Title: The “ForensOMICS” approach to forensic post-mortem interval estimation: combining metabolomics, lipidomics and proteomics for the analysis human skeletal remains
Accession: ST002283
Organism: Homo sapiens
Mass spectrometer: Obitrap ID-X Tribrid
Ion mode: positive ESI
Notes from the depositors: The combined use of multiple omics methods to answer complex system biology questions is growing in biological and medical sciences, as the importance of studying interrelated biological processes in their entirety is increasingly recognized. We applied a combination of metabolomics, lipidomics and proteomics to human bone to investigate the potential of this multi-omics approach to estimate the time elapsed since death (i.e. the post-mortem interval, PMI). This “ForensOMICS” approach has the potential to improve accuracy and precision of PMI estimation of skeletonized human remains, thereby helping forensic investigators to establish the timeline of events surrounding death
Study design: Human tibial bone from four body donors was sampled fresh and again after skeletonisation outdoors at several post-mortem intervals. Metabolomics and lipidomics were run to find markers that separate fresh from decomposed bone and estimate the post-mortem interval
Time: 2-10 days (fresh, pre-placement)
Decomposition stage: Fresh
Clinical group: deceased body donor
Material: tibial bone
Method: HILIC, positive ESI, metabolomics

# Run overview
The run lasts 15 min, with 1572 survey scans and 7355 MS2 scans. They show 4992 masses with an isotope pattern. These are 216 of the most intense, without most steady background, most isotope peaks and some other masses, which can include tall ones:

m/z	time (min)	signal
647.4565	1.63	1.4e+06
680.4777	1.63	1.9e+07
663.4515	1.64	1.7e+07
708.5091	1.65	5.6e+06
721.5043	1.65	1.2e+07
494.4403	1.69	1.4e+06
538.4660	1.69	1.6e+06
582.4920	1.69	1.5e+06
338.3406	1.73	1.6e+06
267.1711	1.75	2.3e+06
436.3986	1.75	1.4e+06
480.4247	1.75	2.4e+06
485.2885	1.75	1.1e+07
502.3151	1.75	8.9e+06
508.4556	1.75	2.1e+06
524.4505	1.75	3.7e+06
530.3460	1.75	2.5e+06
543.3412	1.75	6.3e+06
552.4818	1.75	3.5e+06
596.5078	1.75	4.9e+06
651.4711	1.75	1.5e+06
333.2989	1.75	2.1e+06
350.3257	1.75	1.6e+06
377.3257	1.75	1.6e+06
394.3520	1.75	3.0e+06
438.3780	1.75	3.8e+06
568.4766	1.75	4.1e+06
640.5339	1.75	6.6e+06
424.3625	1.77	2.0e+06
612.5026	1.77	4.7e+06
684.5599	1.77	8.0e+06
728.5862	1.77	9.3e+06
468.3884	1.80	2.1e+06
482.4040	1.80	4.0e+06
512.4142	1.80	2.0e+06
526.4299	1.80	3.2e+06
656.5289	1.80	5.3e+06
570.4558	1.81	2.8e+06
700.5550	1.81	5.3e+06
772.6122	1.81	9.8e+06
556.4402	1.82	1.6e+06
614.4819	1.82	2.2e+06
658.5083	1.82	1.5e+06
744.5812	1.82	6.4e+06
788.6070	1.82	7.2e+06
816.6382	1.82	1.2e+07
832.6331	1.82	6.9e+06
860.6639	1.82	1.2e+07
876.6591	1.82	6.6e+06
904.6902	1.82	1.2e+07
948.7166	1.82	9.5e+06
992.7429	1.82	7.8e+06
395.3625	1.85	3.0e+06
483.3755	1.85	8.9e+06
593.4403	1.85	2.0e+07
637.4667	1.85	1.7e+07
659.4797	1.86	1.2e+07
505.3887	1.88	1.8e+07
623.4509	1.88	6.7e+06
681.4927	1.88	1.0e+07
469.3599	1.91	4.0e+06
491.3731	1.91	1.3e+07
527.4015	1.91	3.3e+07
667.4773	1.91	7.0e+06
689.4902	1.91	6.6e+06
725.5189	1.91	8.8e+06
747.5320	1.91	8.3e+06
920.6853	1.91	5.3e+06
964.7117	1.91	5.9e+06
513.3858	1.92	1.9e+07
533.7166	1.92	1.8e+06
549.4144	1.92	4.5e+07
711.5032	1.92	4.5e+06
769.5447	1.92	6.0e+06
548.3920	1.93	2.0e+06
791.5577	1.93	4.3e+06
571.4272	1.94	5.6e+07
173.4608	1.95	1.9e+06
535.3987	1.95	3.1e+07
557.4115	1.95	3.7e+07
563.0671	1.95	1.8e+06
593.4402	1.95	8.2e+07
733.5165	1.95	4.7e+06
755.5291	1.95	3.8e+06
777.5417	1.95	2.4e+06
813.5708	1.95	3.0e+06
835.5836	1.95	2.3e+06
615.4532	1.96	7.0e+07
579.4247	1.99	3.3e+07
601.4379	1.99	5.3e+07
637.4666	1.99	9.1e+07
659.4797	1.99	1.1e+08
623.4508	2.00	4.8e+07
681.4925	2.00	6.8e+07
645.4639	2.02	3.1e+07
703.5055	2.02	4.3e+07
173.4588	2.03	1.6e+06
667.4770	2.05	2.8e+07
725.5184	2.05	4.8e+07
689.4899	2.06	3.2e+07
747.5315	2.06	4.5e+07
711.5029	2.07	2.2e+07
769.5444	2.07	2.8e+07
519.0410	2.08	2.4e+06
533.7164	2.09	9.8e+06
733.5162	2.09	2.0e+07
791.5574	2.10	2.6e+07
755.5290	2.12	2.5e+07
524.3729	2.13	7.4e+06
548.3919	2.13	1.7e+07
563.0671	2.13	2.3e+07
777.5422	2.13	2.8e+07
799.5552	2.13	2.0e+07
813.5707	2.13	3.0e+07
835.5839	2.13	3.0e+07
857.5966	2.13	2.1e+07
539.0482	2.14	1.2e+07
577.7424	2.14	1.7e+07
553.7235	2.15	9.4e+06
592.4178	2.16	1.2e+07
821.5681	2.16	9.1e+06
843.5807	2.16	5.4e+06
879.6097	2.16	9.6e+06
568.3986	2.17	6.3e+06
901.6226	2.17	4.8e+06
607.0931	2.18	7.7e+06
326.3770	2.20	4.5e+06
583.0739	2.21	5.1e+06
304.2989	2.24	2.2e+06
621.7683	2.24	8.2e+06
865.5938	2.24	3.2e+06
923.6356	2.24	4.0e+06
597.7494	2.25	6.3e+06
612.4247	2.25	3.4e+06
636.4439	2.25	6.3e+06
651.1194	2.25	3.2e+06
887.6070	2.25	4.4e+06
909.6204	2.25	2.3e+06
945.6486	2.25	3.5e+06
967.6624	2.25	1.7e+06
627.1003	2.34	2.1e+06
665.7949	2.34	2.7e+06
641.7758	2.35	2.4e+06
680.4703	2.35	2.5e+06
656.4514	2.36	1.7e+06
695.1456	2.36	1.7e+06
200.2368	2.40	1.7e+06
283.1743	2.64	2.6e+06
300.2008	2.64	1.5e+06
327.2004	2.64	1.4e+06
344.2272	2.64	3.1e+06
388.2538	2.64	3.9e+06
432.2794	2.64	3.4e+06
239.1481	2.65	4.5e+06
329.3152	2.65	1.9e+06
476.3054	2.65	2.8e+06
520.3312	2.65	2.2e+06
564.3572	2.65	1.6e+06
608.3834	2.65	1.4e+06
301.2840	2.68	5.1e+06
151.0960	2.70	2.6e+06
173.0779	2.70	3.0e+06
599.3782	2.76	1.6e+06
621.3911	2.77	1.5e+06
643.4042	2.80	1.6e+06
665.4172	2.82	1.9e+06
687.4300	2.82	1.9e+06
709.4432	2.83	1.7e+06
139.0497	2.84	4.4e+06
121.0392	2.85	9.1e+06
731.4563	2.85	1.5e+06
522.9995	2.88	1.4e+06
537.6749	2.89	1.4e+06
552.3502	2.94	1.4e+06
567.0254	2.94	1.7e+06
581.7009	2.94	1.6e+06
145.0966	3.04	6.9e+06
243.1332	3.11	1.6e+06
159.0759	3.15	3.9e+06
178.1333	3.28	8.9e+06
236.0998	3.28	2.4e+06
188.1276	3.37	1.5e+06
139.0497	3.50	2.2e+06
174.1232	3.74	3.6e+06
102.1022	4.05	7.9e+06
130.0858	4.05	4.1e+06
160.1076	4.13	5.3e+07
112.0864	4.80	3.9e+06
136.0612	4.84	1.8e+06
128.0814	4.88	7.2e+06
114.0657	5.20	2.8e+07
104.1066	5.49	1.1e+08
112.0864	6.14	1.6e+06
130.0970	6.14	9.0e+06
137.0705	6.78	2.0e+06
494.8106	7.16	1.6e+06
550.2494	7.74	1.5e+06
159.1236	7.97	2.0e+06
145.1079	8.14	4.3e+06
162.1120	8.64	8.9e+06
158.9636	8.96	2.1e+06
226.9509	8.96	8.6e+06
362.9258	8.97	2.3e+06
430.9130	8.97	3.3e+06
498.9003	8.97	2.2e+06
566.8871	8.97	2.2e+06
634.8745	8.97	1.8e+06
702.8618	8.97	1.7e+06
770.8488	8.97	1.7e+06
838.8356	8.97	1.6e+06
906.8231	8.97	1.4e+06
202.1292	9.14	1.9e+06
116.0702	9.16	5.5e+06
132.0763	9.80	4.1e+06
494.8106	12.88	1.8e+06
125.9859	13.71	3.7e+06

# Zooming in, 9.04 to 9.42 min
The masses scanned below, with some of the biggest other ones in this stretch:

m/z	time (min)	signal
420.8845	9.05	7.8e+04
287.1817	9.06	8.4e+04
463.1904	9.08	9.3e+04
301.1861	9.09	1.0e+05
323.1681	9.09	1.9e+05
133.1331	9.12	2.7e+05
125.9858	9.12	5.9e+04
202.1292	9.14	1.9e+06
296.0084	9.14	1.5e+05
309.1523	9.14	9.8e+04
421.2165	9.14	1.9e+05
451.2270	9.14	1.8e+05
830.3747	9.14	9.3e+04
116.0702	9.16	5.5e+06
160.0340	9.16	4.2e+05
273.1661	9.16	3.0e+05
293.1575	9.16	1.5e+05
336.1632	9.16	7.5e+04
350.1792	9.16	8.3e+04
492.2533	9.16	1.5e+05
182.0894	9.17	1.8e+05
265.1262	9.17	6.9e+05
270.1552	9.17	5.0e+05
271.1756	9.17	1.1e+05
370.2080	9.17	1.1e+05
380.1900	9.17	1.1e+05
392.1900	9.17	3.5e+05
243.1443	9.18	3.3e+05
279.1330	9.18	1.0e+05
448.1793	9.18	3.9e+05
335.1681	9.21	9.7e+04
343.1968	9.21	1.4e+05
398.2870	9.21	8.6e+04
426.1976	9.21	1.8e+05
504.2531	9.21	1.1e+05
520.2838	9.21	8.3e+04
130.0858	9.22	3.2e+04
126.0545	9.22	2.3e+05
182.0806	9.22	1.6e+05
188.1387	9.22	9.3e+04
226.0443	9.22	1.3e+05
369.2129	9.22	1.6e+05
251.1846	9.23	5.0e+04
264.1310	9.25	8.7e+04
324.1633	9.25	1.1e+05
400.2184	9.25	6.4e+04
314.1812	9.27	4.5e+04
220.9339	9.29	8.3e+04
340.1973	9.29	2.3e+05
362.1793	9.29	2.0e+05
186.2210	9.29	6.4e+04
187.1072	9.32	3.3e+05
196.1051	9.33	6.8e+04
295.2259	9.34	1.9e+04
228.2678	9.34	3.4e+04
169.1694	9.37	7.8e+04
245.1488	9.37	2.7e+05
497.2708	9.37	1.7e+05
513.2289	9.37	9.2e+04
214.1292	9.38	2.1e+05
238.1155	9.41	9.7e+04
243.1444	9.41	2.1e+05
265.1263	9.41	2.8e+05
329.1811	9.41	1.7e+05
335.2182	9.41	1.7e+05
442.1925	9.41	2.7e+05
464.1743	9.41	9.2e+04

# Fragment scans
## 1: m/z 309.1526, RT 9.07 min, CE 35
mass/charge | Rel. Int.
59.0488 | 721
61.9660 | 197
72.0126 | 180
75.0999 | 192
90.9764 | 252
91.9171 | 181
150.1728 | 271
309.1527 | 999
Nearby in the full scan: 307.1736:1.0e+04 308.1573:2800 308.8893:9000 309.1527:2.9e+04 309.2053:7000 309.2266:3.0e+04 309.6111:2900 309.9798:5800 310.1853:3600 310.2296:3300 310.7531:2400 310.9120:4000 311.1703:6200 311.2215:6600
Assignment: Ion formula probably C12H22N4NaO4+. A better scan would help confirm this. The spectrum may be mixed.

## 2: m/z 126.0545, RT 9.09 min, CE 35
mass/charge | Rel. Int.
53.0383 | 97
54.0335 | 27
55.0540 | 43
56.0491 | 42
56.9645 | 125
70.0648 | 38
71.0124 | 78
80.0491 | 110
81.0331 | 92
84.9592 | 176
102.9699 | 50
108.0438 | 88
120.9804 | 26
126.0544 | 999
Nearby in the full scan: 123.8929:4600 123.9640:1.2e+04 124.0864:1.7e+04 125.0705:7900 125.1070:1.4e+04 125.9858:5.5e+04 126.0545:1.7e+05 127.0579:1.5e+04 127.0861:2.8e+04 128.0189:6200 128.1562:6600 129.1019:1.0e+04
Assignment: Likely formula C6H7NO2 ([M+H]+, ion C6H8NO2+). (p = 0.80).
Peak assignments:
53.0383: C4H5+ (C2H3NO2 lost)
54.0335: C3H4N+ (C3H4O2 lost)
55.0540: C4H7+ (C2HNO2 lost)
56.0491: C3H6N+ (C3H2O2 lost)
70.0648: C4H8N+ (C2O2 lost)
71.0124: C3H3O2+ (C3H5N lost)
80.0491: C5H6N+ (CH2O2 lost)
81.0331: C5H5O+ (CH3NO lost)
108.0438: C6H6NO+ (H2O lost)
126.0544: C6H8NO2+ (precursor)
Chance of each structure for C6H7NO2 [M+H]+:
7-methyl-4H-1,4-oxazepin-5-one, CC1=CC(=O)NC=CO1, p=0.07
2-methyl-4H-1,4-oxazepin-5-one, CC1=CNC(=O)C=CO1, p=0.06
Cc1occc(=O)c1N (in silico), p=0.04
2-methyl-1,4-oxazepin-6-ol, CC1=CN=CC(O)=CO1, p=0.03
Cc1c(N)occc1=O (in silico), p=0.03
other, p=0.77

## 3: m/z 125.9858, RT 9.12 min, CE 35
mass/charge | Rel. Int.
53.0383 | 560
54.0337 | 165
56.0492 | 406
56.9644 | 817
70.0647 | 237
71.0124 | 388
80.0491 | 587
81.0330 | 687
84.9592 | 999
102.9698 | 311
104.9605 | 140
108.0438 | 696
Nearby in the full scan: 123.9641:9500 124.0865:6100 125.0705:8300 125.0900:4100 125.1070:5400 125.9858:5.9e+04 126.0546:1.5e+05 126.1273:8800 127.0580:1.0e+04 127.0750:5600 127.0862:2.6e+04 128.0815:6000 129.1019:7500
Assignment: Unassigned. The spectrum may be mixed.

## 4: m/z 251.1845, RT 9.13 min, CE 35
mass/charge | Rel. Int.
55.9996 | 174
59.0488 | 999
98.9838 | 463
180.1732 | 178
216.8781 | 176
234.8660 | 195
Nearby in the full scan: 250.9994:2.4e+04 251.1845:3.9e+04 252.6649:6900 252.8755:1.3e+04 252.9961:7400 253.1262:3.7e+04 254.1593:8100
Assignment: Ion formula probably C12H27O5+.

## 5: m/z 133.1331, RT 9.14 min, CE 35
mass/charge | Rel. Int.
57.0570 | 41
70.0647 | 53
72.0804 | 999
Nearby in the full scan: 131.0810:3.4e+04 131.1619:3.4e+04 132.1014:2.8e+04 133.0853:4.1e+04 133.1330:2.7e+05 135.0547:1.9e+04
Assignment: Likely formula C6H16N2O ([M+H]+, ion C6H17N2O+). (p = 0.87). Class: Organonitrogen compounds.
Peak assignments:
70.0647: C4H8N+
72.0804: C4H10N+ (C2H7NO lost)
Chance of each structure for C6H16N2O [M+H]+:
2-(dimethylamino)-N,N-dimethylethanamine oxide, CN(C)CC[N+](C)(C)[O-] (in silico), p=0.06
2-[2-(dimethylamino)ethoxy]ethanamine, CN(C)CCOCCN, p=0.05
other, p=0.89

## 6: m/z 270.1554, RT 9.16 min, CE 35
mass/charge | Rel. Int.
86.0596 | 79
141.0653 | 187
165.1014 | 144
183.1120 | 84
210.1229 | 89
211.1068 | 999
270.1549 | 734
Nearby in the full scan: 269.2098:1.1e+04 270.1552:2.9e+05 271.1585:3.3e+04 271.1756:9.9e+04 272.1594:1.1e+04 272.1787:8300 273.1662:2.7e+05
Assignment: Likely formula C11H19N5O3 ([M+H]+, ion C11H20N5O3+). (p = 0.96). Class: Carboxylic acids and derivatives.
Peak assignments:
86.0596: C4H8NO+
141.0653: C6H9N2O2+
165.1014: C9H13N2O+
183.1120: C9H15N2O2+ (C2H5N3O lost)
210.1229: C10H16N3O2+ (CH4N2O lost)
211.1068: C10H15N2O3+ (CH5N3 lost)
270.1549: C11H20N5O3+ (precursor)
Chance of each structure for C11H19N5O3 [M+H]+:
N=C(N)NCCCC1NC(=O)C2CC(O)CN2C1=O (in silico), p=0.20
other, p=0.80

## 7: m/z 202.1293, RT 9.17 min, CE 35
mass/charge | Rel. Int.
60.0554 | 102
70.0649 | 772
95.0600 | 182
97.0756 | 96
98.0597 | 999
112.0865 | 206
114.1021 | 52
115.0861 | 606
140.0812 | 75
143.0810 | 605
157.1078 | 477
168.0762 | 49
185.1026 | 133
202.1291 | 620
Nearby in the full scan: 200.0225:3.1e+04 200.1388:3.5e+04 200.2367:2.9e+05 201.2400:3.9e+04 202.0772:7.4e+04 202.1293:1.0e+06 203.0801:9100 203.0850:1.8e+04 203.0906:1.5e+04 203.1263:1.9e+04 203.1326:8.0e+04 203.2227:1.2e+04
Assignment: Likely formula C7H15N5O2 ([M+H]+, ion C7H16N5O2+). (p = 0.99). Class: Carboxylic acids and derivatives.
Peak assignments:
70.0649: C4H8N+
95.0600: C5H7N2+
97.0756: C5H9N2+
98.0597: C5H8NO+
112.0865: C5H10N3+ (C2H6N2O2 lost)
114.1021: C5H12N3+ (C2H4N2O2 lost)
115.0861: C5H11N2O+ (C2H5N3O lost)
140.0812: C6H10N3O+ (CH6N2O lost)
143.0810: C6H11N2O2+ (CH5N3 lost)
157.1078: C6H13N4O+ (CH3NO lost)
185.1026: C7H13N4O2+ (NH3 lost)
202.1291: C7H16N5O2+ (precursor)
Chance of each structure for C7H15N5O2 [M+H]+:
NC(N)=NCCCC(N)C(=O)NC=O (in silico), p=0.08
5-(diaminomethylideneamino)-2-formamidopentanamide, NC(=O)C(CCCN=C(N)N)NC=O (in silico), p=0.07
2-(diaminomethylideneamino)-5-formamidopentanamide, NC(=O)C(CCCNC=O)N=C(N)N, p=0.03
other, p=0.82

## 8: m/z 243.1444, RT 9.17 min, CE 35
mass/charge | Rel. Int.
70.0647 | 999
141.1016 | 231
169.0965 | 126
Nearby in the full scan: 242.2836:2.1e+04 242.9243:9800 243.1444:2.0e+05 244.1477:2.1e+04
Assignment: Likely formula C10H18N4O3 ([M+H]+, ion C10H19N4O3+). (p = 1.00). Class: Carboxylic acids and derivatives.
Peak assignments:
70.0647: C4H8N+
141.1016: C7H13N2O+
169.0965: C8H13N2O2+ (C2H6N2O lost)
Chance of each structure for C10H18N4O3 [M+H]+:
CC(NC(=O)C1CCCN1)C(=O)NCC(N)=O (in silico), p=0.23
other, p=0.77

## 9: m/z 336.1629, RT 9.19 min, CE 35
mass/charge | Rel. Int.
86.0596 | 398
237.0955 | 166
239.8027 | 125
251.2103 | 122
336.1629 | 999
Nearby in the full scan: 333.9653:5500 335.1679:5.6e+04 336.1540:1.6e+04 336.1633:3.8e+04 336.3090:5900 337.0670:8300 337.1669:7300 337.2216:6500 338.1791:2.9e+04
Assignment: Likely formula C13H23N5O4 ([M+Na]+, ion C13H23N5NaO4+). Another ion of the same compound would help confirm this. (p = 0.92).
Peak assignments:
86.0596: C4H8NO+
237.0955: C8H14N4NaO3+ (C5H9NO lost)
336.1629: C13H23N5NaO4+ (precursor)

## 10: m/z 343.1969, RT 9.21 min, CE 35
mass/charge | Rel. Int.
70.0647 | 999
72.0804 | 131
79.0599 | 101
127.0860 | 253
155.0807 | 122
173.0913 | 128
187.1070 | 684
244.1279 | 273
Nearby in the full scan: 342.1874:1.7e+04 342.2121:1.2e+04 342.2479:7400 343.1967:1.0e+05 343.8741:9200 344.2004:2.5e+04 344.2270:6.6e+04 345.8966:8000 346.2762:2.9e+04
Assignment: Likely formula C15H26N4O5 ([M+H]+, ion C15H27N4O5+). (p = 0.99). Class: Polypeptides.
Peak assignments:
70.0647: C4H8N+
72.0804: C4H10N+
127.0860: C6H11N2O+
155.0807: C7H11N2O2+
173.0913: C7H13N2O3+
187.1070: C8H15N2O3+
244.1279: C10H18N3O4+ (C5H9NO lost)
Chance of each structure for C15H26N4O5 [M+H]+:
CC(NC(=O)C1CCCN1C(=O)CNC(=O)C(N)C(C)C)C(=O)O (in silico), p=0.23
other, p=0.77

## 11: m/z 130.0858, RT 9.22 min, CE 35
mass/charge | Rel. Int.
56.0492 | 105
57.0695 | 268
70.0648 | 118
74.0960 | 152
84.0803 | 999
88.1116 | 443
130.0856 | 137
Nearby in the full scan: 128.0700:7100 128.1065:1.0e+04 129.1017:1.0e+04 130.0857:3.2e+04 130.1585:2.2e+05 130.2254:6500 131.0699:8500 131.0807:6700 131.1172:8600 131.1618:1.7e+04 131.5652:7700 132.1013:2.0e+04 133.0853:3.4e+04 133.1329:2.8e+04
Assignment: Likely formula C6H11NO2 ([M+H]+, ion C6H12NO2+). (p = 0.94).
Peak assignments:
56.0492: C3H6N+ (C3H6O2 lost)
57.0695: C4H9+ (C2H3NO2 lost)
70.0648: C4H8N+ (C2H4O2 lost)
74.0960: C4H12N+ (C2O2 lost)
84.0803: C5H10N+ (CH2O2 lost)
130.0856: C6H12NO2+ (precursor)
Chance of each structure for C6H11NO2 [M+H]+:
2-iminohexanoic acid, CCCCC(=N)C(=O)O, p=0.04
2-imino-3-methylpentanoic acid, CCC(C)C(=N)C(=O)O, p=0.04
Pipecolic acid, O=C(O)C1CCCCN1, p=0.03
other, p=0.89

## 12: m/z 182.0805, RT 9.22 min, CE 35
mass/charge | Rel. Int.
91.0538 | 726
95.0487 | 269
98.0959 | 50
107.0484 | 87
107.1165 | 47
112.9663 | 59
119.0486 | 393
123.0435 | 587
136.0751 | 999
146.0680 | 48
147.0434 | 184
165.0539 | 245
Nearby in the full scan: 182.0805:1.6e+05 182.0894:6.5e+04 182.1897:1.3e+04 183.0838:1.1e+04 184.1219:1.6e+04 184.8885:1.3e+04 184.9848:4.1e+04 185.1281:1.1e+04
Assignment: [M+H]+ of Tyrosine (C9H11NO3); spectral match. NC(Cc1ccc(O)cc1)C(=O)O Isomers are not excluded. Compound class: Organic acids and derivatives / Carboxylic acids and derivatives.
Peak assignments:
91.0538: C7H7+ (C2H5NO3 lost)
95.0487: C6H7O+ (C3H5NO2 lost)
107.0484: C7H7O+ (C2H5NO2 lost)
119.0486: C8H7O+ (CH5NO2 lost)
123.0435: C7H7O2+ (C2H5NO lost)
136.0751: C8H10NO+ (CH2O2 lost)
147.0434: C9H7O2+ (H2O + NH3 lost)
165.0539: C9H9O3+ (NH3 lost)

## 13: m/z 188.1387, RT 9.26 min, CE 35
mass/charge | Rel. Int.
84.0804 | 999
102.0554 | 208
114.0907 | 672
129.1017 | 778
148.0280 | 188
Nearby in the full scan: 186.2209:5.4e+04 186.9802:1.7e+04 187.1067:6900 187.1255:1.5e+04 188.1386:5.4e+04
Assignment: Likely formula C8H17N3O2 ([M+H]+, ion C8H18N3O2+). (p = 0.91). Class: Carboxylic acids and derivatives.
Peak assignments:
84.0804: C5H10N+
102.0554: C4H8NO2+ (C4H10N2 lost)
114.0907: C6H12NO+ (C2H6N2O lost)
129.1017: C6H13N2O+ (C2H5NO lost)
Chance of each structure for C8H17N3O2 [M+H]+:
2-acetamido-6-aminohexanamide, CC(=O)NC(CCCCN)C(N)=O, p=0.28
other, p=0.72

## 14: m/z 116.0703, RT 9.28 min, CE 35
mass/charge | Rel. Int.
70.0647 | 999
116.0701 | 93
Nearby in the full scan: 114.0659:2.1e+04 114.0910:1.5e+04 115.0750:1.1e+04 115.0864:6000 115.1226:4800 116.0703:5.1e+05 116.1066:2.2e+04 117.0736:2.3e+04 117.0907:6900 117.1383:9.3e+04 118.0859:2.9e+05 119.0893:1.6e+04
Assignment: Likely Proline, O=C(O)C1CCCN1 (C5H9NO2, [M+H]+). A better scan would help confirm this. (p = 0.76).
Peak assignments:
70.0647: C4H8N+ pyrrolinium (proline/pyrrolidine immonium)
116.0701: C5H10NO2+ (precursor)
Chance of each structure for C5H9NO2 [M+H]+:
Proline, O=C(O)C1CCCN1, p=0.76
other, p=0.24

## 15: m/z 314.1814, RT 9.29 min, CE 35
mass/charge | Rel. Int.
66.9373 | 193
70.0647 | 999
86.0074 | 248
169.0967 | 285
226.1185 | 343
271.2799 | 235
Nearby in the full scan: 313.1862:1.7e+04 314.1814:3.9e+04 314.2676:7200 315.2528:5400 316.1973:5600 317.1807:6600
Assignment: Likely formula C13H23N5O4 ([M+H]+, ion C13H24N5O4+). (p = 0.94). Class: Polypeptides.
Peak assignments:
70.0647: C4H8N+
169.0967: C8H13N2O2+

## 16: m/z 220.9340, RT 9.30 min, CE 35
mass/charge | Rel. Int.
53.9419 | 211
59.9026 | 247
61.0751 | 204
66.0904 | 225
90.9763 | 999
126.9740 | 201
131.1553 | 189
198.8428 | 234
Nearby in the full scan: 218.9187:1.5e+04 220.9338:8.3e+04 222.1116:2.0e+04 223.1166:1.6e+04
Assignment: Reads as inorganic or metal-containing ion. (p = 0.65)

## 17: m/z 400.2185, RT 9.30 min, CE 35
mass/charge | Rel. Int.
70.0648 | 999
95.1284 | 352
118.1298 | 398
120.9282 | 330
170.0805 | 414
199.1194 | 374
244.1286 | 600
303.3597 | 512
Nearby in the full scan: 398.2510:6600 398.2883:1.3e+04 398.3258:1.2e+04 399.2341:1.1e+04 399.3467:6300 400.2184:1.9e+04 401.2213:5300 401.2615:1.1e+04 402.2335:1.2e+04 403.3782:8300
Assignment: Likely formula C17H29N5O6 ([M+H]+, ion C17H30N5O6+). (p = 0.92). Class: Polypeptides. A better scan would help confirm this.
Peak assignments:
70.0648: C4H8N+
170.0805: C8H12NO3+
244.1286: C10H18N3O4+
Chance of each structure for C17H29N5O6 [M+H]+:
CC(NC(=O)C1CCCN1C(=O)CNC(=O)C(N)C(C)C)C(=O)NCC(=O)O (in silico), p=0.18
other, p=0.82

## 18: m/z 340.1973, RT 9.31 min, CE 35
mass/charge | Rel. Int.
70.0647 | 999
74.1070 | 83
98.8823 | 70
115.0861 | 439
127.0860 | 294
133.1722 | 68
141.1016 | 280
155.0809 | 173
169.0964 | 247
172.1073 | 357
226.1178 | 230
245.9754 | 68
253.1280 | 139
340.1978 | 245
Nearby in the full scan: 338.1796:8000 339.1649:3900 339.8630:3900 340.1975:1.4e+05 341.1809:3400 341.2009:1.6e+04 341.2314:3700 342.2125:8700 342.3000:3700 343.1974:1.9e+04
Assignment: Likely formula C15H25N5O4 ([M+H]+, ion C15H26N5O4+). (p = 0.99). Class: Polypeptides.
Peak assignments:
70.0647: C4H8N+
115.0861: C5H11N2O+
127.0860: C6H11N2O+
141.1016: C7H13N2O+
155.0809: C7H11N2O2+
169.0964: C8H13N2O2+
172.1073: C7H14N3O2+
226.1178: C10H16N3O3+
253.1280: C11H17N4O3+ (C4H9NO lost)
340.1978: C15H26N5O4+ (precursor)
Chance of each structure for C15H25N5O4 [M+H]+:
CC(NC(=O)C1CCCN1)C(=O)NCC(=O)N1CCCC1C(N)=O (in silico), p=0.15
other, p=0.85

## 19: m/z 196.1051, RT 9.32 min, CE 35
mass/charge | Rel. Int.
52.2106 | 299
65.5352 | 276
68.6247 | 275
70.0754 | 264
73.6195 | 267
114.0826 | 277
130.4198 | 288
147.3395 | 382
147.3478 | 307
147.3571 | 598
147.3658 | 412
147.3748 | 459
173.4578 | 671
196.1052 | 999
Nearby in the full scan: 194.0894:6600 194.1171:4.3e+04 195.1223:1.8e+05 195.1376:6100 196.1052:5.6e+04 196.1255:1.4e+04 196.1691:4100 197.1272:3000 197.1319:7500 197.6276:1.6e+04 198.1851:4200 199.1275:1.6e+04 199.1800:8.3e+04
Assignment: The ion is C7H15N3NaO2+. Another ion of the same compound would help confirm this. Some main peaks are unassigned, so the spectrum may be mixed.

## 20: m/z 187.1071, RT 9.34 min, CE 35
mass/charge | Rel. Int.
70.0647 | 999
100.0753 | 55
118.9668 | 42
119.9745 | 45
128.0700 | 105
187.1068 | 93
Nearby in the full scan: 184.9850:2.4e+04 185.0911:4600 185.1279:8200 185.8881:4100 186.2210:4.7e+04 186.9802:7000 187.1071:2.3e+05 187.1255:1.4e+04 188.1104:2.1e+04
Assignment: Likely formula C8H14N2O3 ([M+H]+, ion C8H15N2O3+). (p = 0.95).
Peak assignments:
70.0647: C4H8N+
100.0753: C5H10NO+ (C3H5NO2 lost)
128.0700: C6H10NO2+ (C2H5NO lost)
187.1068: C8H15N2O3+ (precursor)
Chance of each structure for C8H14N2O3 [M+H]+:
H-pro-ala-oh, CC(NC(=O)C1CCCN1)C(=O)O, p=0.38
Alanyl-proline, CC(N)C(=O)N1CCCC1C(=O)O, p=0.04
other, p=0.58

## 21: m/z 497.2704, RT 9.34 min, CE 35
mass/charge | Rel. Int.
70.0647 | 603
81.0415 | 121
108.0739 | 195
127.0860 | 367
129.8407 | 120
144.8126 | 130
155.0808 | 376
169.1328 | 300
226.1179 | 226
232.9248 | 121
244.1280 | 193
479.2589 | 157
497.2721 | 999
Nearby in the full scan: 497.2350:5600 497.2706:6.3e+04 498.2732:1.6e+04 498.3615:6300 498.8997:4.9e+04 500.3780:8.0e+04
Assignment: Likely formula C22H36N6O7 ([M+H]+, ion C22H37N6O7+). (p = 0.74). Class: Polypeptides. A better scan would help confirm this.
Peak assignments:
70.0647: C4H8N+
127.0860: C6H11N2O+
155.0808: C7H11N2O2+
169.1328: C9H17N2O+
226.1179: C10H16N3O3+
244.1280: C10H18N3O4+
479.2589: C22H35N6O6+ (H2O lost)
497.2721: C22H37N6O7+ (precursor)

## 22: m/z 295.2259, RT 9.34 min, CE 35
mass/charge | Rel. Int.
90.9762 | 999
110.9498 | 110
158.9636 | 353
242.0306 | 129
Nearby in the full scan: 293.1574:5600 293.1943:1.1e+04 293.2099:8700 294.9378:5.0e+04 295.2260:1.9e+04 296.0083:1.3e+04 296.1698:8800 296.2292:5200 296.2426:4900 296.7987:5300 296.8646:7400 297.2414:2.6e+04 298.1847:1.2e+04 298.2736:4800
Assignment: Ion formula probably C18H31O3+. A better scan would help confirm this. Some main peaks are unassigned, so the spectrum may be mixed. The spectrum may be mixed.

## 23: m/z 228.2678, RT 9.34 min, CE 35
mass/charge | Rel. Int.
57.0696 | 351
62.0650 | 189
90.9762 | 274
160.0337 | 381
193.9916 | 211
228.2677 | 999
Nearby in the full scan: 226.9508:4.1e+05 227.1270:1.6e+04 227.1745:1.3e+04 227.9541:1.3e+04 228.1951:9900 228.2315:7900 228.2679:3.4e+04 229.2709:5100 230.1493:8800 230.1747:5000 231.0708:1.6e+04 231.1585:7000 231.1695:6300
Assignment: The ion is C15H34N+.

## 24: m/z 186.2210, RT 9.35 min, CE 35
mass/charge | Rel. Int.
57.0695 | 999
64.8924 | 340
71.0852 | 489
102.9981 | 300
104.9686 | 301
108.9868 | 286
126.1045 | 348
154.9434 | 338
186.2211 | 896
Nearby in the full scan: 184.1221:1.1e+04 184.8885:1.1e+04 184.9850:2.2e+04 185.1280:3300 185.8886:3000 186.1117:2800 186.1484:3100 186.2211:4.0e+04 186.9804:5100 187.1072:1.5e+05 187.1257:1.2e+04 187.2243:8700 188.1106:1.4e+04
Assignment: The ion is C12H28N+.

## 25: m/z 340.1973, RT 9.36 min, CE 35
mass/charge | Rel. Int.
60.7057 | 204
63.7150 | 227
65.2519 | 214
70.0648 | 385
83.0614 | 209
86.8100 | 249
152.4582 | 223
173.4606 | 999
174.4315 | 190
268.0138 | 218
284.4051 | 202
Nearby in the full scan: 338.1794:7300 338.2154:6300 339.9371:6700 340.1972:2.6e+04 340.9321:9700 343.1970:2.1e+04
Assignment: The ion is C15H26N5O4+. A better scan would help confirm this. Some main peaks are unassigned, so the spectrum may be mixed.

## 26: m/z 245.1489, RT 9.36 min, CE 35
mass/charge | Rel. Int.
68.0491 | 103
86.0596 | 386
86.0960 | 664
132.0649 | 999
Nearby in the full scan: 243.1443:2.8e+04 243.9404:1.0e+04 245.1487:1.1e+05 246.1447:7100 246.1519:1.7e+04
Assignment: Likely CC(C)CC(N)C(=O)N1CC(O)CC1C(=O)O or a close isomer (C11H20N2O4, [M+H]+). (p = 0.70). Class: Carboxylic acids and derivatives.
Peak assignments:
68.0491: C4H6N+
86.0596: C4H8NO+
86.0960: C5H12N+
132.0649: C5H10NO3+

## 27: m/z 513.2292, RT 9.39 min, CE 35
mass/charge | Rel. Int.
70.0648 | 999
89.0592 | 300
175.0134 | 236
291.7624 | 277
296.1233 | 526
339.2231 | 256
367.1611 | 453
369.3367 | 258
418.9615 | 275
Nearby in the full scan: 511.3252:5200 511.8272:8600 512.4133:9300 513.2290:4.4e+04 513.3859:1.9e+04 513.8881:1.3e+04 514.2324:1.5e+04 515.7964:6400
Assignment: Unassigned.

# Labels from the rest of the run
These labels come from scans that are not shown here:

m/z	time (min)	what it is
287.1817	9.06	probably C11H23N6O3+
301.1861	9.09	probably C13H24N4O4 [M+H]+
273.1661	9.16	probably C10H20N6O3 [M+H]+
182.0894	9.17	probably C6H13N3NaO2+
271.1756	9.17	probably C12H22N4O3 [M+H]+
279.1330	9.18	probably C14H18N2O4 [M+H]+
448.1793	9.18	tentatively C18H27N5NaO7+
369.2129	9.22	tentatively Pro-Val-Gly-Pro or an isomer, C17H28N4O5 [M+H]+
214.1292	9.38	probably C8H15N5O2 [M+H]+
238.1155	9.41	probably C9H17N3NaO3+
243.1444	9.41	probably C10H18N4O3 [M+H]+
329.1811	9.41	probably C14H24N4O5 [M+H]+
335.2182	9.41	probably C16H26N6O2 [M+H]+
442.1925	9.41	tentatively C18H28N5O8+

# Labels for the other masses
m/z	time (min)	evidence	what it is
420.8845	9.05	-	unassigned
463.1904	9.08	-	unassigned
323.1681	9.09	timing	probably [M+Na]+ of the molecule that gives 301.1861 (C13H24N4O4)
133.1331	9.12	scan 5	probably C6H16N2O [M+H]+
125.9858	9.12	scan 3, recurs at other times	unassigned (perhaps background, or a peak's tail)
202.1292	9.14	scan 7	probably C7H15N5O2 [M+H]+
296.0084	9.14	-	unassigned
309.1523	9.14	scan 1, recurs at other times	tentatively C12H22N4NaO4+ (the spectrum may be mixed) (perhaps background, or a peak's tail)
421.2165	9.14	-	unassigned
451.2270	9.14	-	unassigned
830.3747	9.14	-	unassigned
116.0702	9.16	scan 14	likely Proline, C5H9NO2 [M+H]+
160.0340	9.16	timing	probably [M+2Na-H]+ of the molecule that gives 116.0702 (likely Proline)
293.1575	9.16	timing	probably [M+Na]+ of the molecule that gives 271.1756 (C12H22N4O3)
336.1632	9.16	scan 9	probably C13H23N5O4 [M+Na]+
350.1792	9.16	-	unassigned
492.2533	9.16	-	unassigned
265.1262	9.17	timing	probably [M+Na]+ of the molecule that gives 243.1443 (C10H18N4O3)
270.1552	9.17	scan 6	probably C11H19N5O3 [M+H]+
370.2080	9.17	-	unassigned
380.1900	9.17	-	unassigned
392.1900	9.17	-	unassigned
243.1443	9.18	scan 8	probably C10H18N4O3 [M+H]+
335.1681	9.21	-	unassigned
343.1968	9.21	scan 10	probably C15H26N4O5 [M+H]+
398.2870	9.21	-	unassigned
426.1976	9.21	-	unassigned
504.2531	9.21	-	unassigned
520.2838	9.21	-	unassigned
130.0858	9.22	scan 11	probably C6H11NO2 [M+H]+
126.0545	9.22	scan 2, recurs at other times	probably C6H7NO2 [M+H]+ (perhaps background, or a peak's tail)
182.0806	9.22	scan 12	putatively Tyrosine, C9H11NO3 [M+H]+
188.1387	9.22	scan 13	probably C8H17N3O2 [M+H]+
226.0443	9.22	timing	probably [M+2Na-H]+ of the molecule that gives 182.0806 (putatively Tyrosine)
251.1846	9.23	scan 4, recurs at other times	tentatively C12H27O5+ (perhaps background, or a peak's tail)
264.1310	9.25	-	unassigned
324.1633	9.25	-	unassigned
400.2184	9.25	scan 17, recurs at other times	probably C17H29N5O6 [M+H]+ (perhaps background, or a peak's tail)
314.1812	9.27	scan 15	probably C13H23N5O4 [M+H]+
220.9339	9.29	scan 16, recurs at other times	probably an inorganic or metal-containing ion (perhaps background, or a peak's tail)
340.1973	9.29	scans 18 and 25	probably C15H25N5O4 [M+H]+
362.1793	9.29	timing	probably [M+Na]+ of the molecule that gives 340.1973 (C15H25N5O4)
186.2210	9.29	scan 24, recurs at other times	probably C12H28N+ (perhaps background, or a peak's tail)
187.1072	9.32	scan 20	probably C8H14N2O3 [M+H]+
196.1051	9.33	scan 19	probably C7H15N3NaO2+ (the spectrum may be mixed)
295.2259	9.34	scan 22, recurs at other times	tentatively C18H31O3+ (the spectrum may be mixed) (perhaps background, or a peak's tail)
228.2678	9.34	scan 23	probably C15H34N+
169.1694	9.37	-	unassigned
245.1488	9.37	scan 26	likely CC(C)CC(N)C(=O)N1CC(O)CC1C(=O)O or an isomer, C11H20N2O4 [M+H]+
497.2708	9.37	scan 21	probably C22H36N6O7 [M+H]+
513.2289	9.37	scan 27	unassigned
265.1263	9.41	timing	probably [M+Na]+ of the molecule that gives 243.1444 (C10H18N4O3)
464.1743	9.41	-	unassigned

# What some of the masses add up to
- At 9.09 min, 2 masses probably come from one molecule, C13H24N4O4: 301.1861 [M+H]+ and 323.1681 [M+Na]+.
- At 9.16 min, 2 masses probably come from one molecule, likely Proline (C5H9NO2): 116.0702 [M+H]+ and 160.0340 [M+2Na-H]+.
- At 9.17 min, 2 masses probably come from one molecule, C12H22N4O3: 271.1756 [M+H]+ and 293.1575 [M+Na]+.
- At 9.18 min, 2 masses probably come from one molecule, C10H18N4O3: 243.1443 [M+H]+ and 265.1262 [M+Na]+.
- At 9.22 min, 2 masses probably come from one molecule, putatively Tyrosine (C9H11NO3): 182.0806 [M+H]+ and 226.0443 [M+2Na-H]+.
- At 9.29 min, 2 masses probably come from one molecule, C15H25N5O4: 340.1973 [M+H]+ and 362.1793 [M+Na]+.
- At 9.41 min, 2 masses probably come from one molecule, C10H18N4O3: 243.1444 [M+H]+ and 265.1263 [M+Na]+.